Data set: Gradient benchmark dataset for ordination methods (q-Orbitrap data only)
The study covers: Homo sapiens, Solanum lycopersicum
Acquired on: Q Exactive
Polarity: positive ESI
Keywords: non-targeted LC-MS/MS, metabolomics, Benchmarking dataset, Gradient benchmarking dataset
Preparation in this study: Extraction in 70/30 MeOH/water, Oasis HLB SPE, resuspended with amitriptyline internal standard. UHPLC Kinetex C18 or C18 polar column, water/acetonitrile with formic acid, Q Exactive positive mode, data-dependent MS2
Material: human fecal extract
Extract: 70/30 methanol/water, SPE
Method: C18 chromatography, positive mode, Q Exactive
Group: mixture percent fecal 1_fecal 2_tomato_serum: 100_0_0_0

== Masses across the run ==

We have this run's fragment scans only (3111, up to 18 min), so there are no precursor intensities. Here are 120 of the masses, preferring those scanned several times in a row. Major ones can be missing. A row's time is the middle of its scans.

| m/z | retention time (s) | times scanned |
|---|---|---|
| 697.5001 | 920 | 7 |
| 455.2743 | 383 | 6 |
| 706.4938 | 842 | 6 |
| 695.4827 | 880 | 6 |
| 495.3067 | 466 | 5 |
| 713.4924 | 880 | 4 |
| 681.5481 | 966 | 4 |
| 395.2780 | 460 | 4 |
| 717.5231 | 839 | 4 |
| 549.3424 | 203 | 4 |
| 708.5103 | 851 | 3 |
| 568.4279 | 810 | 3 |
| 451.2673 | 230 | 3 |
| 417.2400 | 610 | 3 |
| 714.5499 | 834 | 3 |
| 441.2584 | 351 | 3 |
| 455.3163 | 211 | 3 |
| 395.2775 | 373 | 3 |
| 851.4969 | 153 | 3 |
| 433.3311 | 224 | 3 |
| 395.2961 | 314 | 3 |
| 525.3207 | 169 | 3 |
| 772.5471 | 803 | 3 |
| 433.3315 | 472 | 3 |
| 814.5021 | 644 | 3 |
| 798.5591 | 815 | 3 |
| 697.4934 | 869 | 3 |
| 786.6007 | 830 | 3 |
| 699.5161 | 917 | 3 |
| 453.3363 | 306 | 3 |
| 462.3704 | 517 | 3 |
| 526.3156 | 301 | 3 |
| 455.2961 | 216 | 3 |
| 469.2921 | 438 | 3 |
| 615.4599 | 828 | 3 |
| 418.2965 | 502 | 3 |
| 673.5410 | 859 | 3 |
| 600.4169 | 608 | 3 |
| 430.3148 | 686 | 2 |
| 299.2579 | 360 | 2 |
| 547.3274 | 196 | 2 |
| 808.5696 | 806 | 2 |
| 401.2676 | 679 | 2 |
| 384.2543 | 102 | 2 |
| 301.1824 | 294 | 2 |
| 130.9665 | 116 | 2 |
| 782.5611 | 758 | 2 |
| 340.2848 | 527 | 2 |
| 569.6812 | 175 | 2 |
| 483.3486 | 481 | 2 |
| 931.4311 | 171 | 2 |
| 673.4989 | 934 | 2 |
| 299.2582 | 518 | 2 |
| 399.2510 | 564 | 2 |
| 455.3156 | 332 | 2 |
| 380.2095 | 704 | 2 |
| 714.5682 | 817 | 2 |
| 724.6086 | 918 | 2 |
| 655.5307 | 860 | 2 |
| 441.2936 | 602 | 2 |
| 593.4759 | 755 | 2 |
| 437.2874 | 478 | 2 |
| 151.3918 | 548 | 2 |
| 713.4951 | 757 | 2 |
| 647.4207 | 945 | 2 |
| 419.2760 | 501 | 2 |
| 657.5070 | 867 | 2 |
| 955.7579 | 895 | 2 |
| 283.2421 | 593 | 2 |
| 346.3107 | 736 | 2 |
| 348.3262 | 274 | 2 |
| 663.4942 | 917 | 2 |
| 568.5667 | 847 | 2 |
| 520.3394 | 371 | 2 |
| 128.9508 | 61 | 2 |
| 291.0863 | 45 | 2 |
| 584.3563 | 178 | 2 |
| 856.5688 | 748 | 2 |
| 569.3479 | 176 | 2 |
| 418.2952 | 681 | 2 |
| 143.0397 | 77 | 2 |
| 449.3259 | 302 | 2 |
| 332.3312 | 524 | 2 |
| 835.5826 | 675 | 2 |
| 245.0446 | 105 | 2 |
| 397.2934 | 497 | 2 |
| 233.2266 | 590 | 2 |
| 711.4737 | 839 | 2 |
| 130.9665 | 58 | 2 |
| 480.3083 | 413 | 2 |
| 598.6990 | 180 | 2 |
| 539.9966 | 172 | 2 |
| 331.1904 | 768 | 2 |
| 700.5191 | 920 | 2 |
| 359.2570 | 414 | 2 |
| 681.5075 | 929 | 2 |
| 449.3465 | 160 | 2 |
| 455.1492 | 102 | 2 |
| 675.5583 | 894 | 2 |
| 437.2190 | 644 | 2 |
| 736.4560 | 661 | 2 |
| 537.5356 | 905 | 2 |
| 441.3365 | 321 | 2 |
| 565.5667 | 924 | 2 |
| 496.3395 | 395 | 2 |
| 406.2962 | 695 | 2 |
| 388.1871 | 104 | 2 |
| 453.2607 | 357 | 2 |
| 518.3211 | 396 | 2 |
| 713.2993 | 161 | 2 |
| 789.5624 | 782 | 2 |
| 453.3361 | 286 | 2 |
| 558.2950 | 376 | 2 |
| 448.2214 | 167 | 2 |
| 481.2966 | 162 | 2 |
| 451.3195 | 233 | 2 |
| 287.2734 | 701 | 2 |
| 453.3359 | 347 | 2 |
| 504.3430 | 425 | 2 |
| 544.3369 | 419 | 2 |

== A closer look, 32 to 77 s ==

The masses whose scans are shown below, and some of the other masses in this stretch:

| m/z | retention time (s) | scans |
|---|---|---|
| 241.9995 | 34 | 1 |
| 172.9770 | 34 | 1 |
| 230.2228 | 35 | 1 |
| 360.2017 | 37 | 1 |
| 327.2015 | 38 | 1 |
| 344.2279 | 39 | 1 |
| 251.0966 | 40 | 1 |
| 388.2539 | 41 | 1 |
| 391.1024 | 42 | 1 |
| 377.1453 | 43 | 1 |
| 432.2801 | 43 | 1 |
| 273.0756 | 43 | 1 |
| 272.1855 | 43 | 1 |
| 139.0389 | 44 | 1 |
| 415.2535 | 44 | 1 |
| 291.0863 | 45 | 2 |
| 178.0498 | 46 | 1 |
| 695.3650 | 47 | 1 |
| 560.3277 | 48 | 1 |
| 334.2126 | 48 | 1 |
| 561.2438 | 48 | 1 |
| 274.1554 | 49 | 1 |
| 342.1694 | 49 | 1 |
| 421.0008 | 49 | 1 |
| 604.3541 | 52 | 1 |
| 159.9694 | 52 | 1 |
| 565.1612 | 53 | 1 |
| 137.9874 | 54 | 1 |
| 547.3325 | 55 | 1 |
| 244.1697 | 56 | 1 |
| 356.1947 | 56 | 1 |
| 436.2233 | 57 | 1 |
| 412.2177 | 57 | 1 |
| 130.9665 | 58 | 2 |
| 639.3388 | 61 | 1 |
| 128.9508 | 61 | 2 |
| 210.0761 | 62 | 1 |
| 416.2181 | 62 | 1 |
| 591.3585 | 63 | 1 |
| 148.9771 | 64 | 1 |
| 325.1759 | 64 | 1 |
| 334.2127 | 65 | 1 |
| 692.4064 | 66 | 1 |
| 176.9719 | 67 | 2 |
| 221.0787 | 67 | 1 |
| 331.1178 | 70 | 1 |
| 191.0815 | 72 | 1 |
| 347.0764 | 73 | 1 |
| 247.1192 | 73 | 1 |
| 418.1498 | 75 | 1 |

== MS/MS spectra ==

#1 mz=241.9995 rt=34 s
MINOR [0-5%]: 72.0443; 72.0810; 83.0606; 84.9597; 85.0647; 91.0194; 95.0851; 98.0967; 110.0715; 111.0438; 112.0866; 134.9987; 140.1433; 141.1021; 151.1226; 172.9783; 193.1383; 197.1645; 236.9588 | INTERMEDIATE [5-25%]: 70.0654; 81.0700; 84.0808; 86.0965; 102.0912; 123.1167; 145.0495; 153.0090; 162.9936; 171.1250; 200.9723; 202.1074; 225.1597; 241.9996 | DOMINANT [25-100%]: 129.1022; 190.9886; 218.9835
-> No formula scored well. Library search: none.

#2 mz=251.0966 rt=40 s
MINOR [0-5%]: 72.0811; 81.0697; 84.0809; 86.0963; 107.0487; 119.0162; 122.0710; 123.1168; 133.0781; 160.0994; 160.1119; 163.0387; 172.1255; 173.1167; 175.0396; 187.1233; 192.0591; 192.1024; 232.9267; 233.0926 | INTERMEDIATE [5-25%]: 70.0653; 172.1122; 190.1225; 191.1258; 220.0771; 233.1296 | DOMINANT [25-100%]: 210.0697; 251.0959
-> Fragments with one fitting formula: 172.1122 C12H14N+, 160.1119 C11H14N+, 122.0710 C6H8N3+, 84.0809 C5H10N+, 81.0697 C6H9+, 72.0811 C4H10N+, 70.0653 C4H8N+. No formula scored well. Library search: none.

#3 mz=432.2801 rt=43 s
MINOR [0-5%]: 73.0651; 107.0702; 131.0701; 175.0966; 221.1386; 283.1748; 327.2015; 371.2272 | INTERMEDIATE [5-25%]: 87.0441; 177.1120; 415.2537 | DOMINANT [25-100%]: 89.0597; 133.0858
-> [M+NH4]+ of C18H38O10, probably Nonaethylene glycol, OCCOCCOCCOCCOCCOCCOCCOCCOCCO. Class: Organooxygen compounds.
Structure candidates for C18H38O10 [M+NH4]+, most likely first: Nonaethylene glycol, OCCOCCOCCOCCOCCOCCOCCOCCOCCO 0.88 | other 0.12
Peak assignments: 87.0441 C4H7O2+ | 89.0597 C4H9O2+ | 177.1120 C8H17O4+ | 415.2537 C18H39O10+ loss of NH3

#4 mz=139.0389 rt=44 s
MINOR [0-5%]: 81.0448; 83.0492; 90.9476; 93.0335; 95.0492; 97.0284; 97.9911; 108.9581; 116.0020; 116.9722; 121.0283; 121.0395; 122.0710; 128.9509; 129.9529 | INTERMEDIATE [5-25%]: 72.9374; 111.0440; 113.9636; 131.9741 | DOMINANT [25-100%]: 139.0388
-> C7H7O3+; most likely C7H6O3 as [M+H]+. No structure assigned.

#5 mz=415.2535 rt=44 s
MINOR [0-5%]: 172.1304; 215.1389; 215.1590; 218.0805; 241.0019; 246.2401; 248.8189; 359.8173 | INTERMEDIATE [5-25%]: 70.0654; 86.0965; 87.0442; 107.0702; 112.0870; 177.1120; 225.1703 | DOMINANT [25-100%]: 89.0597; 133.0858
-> Elutes with scan 3, and together they fit one molecule, C18H38O10, as [M+NH4]+ there and [M+H]+ here. Without that clue: Fragments with one fitting formula: 112.0870 C5H10N3+, 107.0702 C4H11O3+, 89.0597 C4H9O2+, 87.0442 C4H7O2+, 86.0965 C5H12N+, 70.0654 C4H8N+. No formula scored well. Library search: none.

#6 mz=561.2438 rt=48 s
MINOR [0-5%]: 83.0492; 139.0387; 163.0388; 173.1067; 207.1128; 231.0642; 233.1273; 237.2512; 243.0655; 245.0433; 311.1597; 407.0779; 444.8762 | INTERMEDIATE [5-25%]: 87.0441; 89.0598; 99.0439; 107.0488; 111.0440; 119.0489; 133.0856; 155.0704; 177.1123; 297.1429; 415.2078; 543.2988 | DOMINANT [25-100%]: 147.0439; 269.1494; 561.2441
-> Fragments with one fitting formula: 173.1067 C11H13N2+, 155.0704 C8H11O3+, 139.0387 C7H7O3+, 111.0440 C6H7O2+, 107.0488 C7H7O+, 99.0439 C5H7O2+, 89.0598 C4H9O2+, 87.0441 C4H7O2+, 83.0492 C5H7O+. Ranked ion formulas (unconfirmed): C28H37N2O10+ 0.26. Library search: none.

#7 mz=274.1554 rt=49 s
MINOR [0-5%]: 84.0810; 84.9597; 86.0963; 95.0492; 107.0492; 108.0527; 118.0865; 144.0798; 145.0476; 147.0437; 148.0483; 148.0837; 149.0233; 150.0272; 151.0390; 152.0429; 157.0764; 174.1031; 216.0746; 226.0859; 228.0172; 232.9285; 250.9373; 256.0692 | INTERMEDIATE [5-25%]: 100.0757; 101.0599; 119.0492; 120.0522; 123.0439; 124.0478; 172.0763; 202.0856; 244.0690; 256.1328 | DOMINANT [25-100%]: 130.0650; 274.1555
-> Fragments with one fitting formula: 157.0764 C10H9N2+, 130.0650 C9H8N+, 123.0439 C7H7O2+, 118.0865 C5H12NO2+, 107.0492 C7H7O+, 101.0599 C5H9O2+, 100.0757 C5H10NO+, 95.0492 C6H7O+, 84.0810 C5H10N+. Ranked ion formulas (unconfirmed): C15H20N3O2+ 0.17. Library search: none.

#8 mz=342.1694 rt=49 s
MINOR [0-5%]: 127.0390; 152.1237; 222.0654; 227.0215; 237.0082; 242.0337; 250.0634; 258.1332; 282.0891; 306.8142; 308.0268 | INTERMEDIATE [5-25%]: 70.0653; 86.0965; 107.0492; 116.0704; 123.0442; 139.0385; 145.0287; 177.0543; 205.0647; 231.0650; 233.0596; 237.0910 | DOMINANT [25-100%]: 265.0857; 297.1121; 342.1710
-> C20H24NO4+; most likely C20H24NO4 as [M]+. No structure assigned. Class: Aporphines.
Structure candidates, most likely first: Magnoflorine, COc1cc2c3c(c1[O-])-c1c(ccc(OC)c1O)CC3[N+](C)(C)CC2 as [M+H]+ 0.19 | COc1cc2c(cc1O)CC1c3c(cc(O)c(OC)c3-2)CC[N+]1(C)C as [M]+ 0.04 | CCN1CCc2cc(OC)c(O)c3c2C1Cc1cc(O)c(OC)cc1-3 as [M+H]+ 0.04 | CCN1CCc2cc(O)c(OC)c3c2C1Cc1cc(O)c(OC)cc1-3 as [M+H]+ 0.03 | COc1cc2c(cc1O)-c1c(O)c(OC)cc3c1C(C2)[N+](C)(C)CC3 as [M]+ (in silico) 0.03 | other 0.67
Peak assignments: 70.0653 C4H8N+ | 86.0965 C5H12N+ | 107.0492 C7H7O+ | 116.0704 C5H10NO2+ | 123.0442 C7H7O2+ | 139.0385 C7H7O3+ | 145.0287 C9H5O2+ | 177.0543 C10H9O3+ | 231.0650 C13H11O4+ | 237.0910 C16H13O2+ | 265.0857 C17H13O3+ | 297.1121 C18H17O4+ loss of C2H7N | 342.1710 precursor

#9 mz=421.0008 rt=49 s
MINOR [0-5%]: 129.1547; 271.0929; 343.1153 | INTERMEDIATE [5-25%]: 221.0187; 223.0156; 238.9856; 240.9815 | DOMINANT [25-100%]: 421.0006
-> Tentatively Sucralose, OCC1OC(OC2(CCl)OC(CCl)C(O)C2O)C(O)C(O)C1Cl or a related isomer (C12H19Cl3O8, [M+Na]+). What was isolated is the M+2 isotope of that ion.

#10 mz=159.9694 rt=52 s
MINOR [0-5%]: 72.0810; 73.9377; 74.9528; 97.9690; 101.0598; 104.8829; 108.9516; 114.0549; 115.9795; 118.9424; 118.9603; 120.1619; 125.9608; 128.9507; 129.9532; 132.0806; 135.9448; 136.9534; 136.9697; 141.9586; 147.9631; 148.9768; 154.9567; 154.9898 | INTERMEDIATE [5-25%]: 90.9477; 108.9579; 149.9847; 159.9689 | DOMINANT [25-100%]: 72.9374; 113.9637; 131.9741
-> Reads as inorganic or metal-containing ion.

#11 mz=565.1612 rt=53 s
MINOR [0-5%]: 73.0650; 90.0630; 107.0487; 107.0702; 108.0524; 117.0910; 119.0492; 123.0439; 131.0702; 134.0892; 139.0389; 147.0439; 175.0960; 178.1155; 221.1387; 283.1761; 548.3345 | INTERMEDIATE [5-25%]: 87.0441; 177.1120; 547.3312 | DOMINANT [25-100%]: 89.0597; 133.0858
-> Ranked ion formulas (unconfirmed): C19H33O19+ 0.87; C32H25N2O8+ 0.12. Top candidate: [M+H]+ of C19H32O19. Under C19H33O19+: assigned product ions: 177.1120 C8H17O4+, 131.0702 C6H11O3+, 89.0597 C4H9O2+, 87.0441 C4H7O2+. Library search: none.

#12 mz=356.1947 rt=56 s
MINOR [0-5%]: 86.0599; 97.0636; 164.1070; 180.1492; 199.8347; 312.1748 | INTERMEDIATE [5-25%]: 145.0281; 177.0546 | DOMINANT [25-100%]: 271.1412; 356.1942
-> Best ion formula, uncertain: C18H27N3NaO3+. This ion alone may not settle the call.
Peak assignments: 145.0281 C9H5O2+ | 164.1070 C10H14NO+ | 177.0546 C10H9O3+ | 180.1492 C10H18N3+ | 271.1412 C14H20N2NaO2+ loss of C4H7NO | 356.1942 precursor

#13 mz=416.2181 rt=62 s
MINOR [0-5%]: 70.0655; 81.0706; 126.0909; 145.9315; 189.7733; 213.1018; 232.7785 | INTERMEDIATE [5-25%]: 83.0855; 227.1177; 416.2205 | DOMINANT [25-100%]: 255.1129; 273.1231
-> Best ion formula, uncertain: C22H30N3O5+.
Peak assignments: 70.0655 C4H8N+ | 83.0855 C6H11+ | 126.0909 C7H12NO+ | 227.1177 C14H15N2O+ | 255.1129 C15H15N2O2+ | 273.1231 C15H17N2O3+ | 416.2205 precursor

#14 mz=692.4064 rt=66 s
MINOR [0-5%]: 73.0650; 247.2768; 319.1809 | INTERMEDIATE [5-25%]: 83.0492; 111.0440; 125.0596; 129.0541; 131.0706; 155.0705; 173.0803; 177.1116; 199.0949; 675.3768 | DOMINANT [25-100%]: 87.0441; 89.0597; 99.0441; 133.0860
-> C30H62NO16+; most likely C30H58O16 as [M+NH4]+. No structure assigned.
Peak assignments: 73.0650 C4H9O+ | 83.0492 C5H7O+ | 87.0441 C4H7O2+ | 89.0597 C4H9O2+ | 99.0441 C5H7O2+ | 111.0440 C6H7O2+ | 125.0596 C7H9O2+ | 129.0541 C6H9O3+ | 131.0706 C6H11O3+ | 155.0705 C8H11O3+ | 173.0803 C8H13O4+ | 177.1116 C8H17O4+

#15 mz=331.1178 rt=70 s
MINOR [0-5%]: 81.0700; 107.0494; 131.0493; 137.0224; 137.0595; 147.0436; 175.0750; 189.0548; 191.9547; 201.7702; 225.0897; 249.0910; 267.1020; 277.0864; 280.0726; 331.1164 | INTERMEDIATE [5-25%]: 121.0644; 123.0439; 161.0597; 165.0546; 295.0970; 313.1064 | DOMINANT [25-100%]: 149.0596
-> C18H19O6+; most likely C18H18O6 as [M+H]+. No structure assigned. Class: Furanoid lignans.
Structure candidates for C18H18O6 [M+H]+, most likely first: 3,4-bis[(3,4-dihydroxyphenyl)methyl]oxolan-2-one, O=C1OCC(Cc2ccc(O)c(O)c2)C1Cc1ccc(O)c(O)c1 0.13 | O=C1OCC(Cc2cc(O)cc(O)c2)C1Cc1cc(O)cc(O)c1 (in silico) 0.06 | other 0.81
Peak assignments: 81.0700 C6H9+ | 121.0644 C8H9O+ | 123.0439 C7H7O2+ | 149.0596 C9H9O2+ | 161.0597 C10H9O2+ | 165.0546 C9H9O3+ | 295.0970 C18H15O4+ loss of 2 H2O | 313.1064 C18H17O5+ loss of H2O | 331.1164 precursor

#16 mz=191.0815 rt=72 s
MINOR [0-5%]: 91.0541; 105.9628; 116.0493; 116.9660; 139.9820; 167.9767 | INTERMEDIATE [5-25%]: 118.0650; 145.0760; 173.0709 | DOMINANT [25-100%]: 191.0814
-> C10H11N2O2+; most likely C10H10N2O2 as [M+H]+. No structure assigned.
Peak assignments: 91.0541 C7H7+ | 116.0493 C8H6N+ loss of C2H5NO2 | 118.0650 C8H8N+ loss of C2H3NO2 | 145.0760 C9H9N2+ loss of CH2O2 | 173.0709 C10H9N2O+ loss of H2O | 191.0814 precursor

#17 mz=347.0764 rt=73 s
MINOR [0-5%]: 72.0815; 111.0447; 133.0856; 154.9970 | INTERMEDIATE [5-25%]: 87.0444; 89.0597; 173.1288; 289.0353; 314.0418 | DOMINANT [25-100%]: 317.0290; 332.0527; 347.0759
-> COc1c(O)c(OC)c2oc(-c3ccc(O)c(O)c3)cc(=O)c2c1O or a close isomer (C17H14O8, [M+H]+). Class: Flavonoids.
Peak assignments: 87.0444 C4H7O2+ | 314.0418 C16H10O7+• | 317.0290 C15H9O8+ loss of C2H6 | 332.0527 C16H12O8+• | 347.0759 precursor

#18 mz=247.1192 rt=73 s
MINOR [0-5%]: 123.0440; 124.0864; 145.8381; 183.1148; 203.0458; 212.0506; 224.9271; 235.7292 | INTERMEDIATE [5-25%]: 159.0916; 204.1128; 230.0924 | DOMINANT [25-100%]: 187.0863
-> C12H15N4O2+; most likely C12H14N4O2 as [M+H]+. No structure assigned.
Peak assignments: 159.0916 C10H11N2+ loss of C2H4N2O2 | 187.0863 C11H11N2O+ loss of CH4N2O | 204.1128 C11H14N3O+ loss of HNCO | 230.0924 C12H12N3O2+ loss of NH3

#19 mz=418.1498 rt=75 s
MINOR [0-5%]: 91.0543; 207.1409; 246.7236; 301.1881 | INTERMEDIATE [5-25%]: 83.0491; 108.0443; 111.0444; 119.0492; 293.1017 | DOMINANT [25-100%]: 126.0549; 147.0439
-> The ion is C21H24NO8+.
Peak assignments: 83.0491 C5H7O+ | 108.0443 C6H6NO+ | 111.0444 C6H7O2+ | 119.0492 C8H7O+ | 126.0549 C6H8NO2+ | 147.0439 C9H7O2+ | 293.1017 C15H17O6+

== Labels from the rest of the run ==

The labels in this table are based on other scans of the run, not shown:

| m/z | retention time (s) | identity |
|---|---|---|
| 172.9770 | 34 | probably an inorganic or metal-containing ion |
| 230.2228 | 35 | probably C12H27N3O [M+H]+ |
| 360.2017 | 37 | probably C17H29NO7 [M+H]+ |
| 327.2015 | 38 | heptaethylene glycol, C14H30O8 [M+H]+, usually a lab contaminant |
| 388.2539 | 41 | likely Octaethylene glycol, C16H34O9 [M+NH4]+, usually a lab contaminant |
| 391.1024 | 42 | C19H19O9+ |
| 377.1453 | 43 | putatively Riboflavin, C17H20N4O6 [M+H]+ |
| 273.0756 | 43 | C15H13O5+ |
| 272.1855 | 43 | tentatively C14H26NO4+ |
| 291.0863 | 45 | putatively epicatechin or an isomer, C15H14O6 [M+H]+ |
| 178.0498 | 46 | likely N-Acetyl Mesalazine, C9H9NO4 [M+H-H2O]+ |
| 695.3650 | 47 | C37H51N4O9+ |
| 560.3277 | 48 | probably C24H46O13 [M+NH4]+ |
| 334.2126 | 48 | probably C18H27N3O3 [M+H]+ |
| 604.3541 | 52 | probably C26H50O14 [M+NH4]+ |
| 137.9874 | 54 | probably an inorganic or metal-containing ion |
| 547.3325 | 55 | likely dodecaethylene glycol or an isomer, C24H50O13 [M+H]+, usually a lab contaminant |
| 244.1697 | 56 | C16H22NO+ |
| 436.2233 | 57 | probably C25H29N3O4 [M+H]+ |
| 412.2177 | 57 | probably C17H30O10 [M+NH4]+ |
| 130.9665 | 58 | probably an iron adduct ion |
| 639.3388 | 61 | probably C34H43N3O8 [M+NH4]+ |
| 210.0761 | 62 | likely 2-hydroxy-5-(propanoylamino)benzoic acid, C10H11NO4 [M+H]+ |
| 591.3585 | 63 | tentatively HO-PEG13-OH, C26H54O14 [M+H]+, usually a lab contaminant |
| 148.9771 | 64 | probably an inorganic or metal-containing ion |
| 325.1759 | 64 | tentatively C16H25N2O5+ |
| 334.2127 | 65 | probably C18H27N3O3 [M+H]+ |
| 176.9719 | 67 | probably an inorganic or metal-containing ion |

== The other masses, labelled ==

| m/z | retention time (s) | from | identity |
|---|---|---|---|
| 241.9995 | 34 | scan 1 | unknown |
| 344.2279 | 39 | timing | probably [M+NH4]+ of the molecule that gives 327.2015 (heptaethylene glycol), usually a lab contaminant |
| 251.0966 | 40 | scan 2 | unknown |
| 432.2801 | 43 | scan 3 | likely Nonaethylene glycol, C18H38O10 [M+NH4]+, usually a lab contaminant |
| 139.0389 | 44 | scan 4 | probably C7H6O3 [M+H]+ |
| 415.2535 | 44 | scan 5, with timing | probably [M+H]+ of the molecule that gives 432.2801 (likely Nonaethylene glycol), usually a lab contaminant |
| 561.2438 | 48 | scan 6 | unknown |
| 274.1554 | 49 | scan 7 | unknown |
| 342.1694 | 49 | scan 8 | probably C20H24NO4 [M]+ |
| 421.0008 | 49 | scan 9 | perhaps an isotope peak of C12H19Cl3NaO8+ |
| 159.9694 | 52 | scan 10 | probably an inorganic or metal-containing ion |
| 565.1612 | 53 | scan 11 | unknown |
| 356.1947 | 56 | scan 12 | tentatively C18H27N3NaO3+ |
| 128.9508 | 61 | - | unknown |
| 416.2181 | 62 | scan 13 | tentatively C22H30N3O5+ |
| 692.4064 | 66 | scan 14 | probably C30H58O16 [M+NH4]+ |
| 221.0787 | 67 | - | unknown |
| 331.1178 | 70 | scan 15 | probably C18H18O6 [M+H]+ |
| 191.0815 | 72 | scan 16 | probably C10H10N2O2 [M+H]+ |
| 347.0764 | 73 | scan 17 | COc1c(O)c(OC)c2oc(-c3ccc(O)c(O)c3)cc(=O)c2c1O or an isomer, C17H14O8 [M+H]+ |
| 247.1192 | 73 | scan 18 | probably C12H14N4O2 [M+H]+ |
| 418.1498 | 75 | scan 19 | C21H24NO8+ |

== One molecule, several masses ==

- At 38 s, 2 masses probably come from one molecule, heptaethylene glycol (C14H30O8), usually a lab contaminant: 327.2015 [M+H]+ and 344.2279 [M+NH4]+.
- At 43 s, 2 masses probably come from one molecule, likely Nonaethylene glycol (C18H38O10), usually a lab contaminant: 432.2801 [M+NH4]+ and 415.2535 [M+H]+.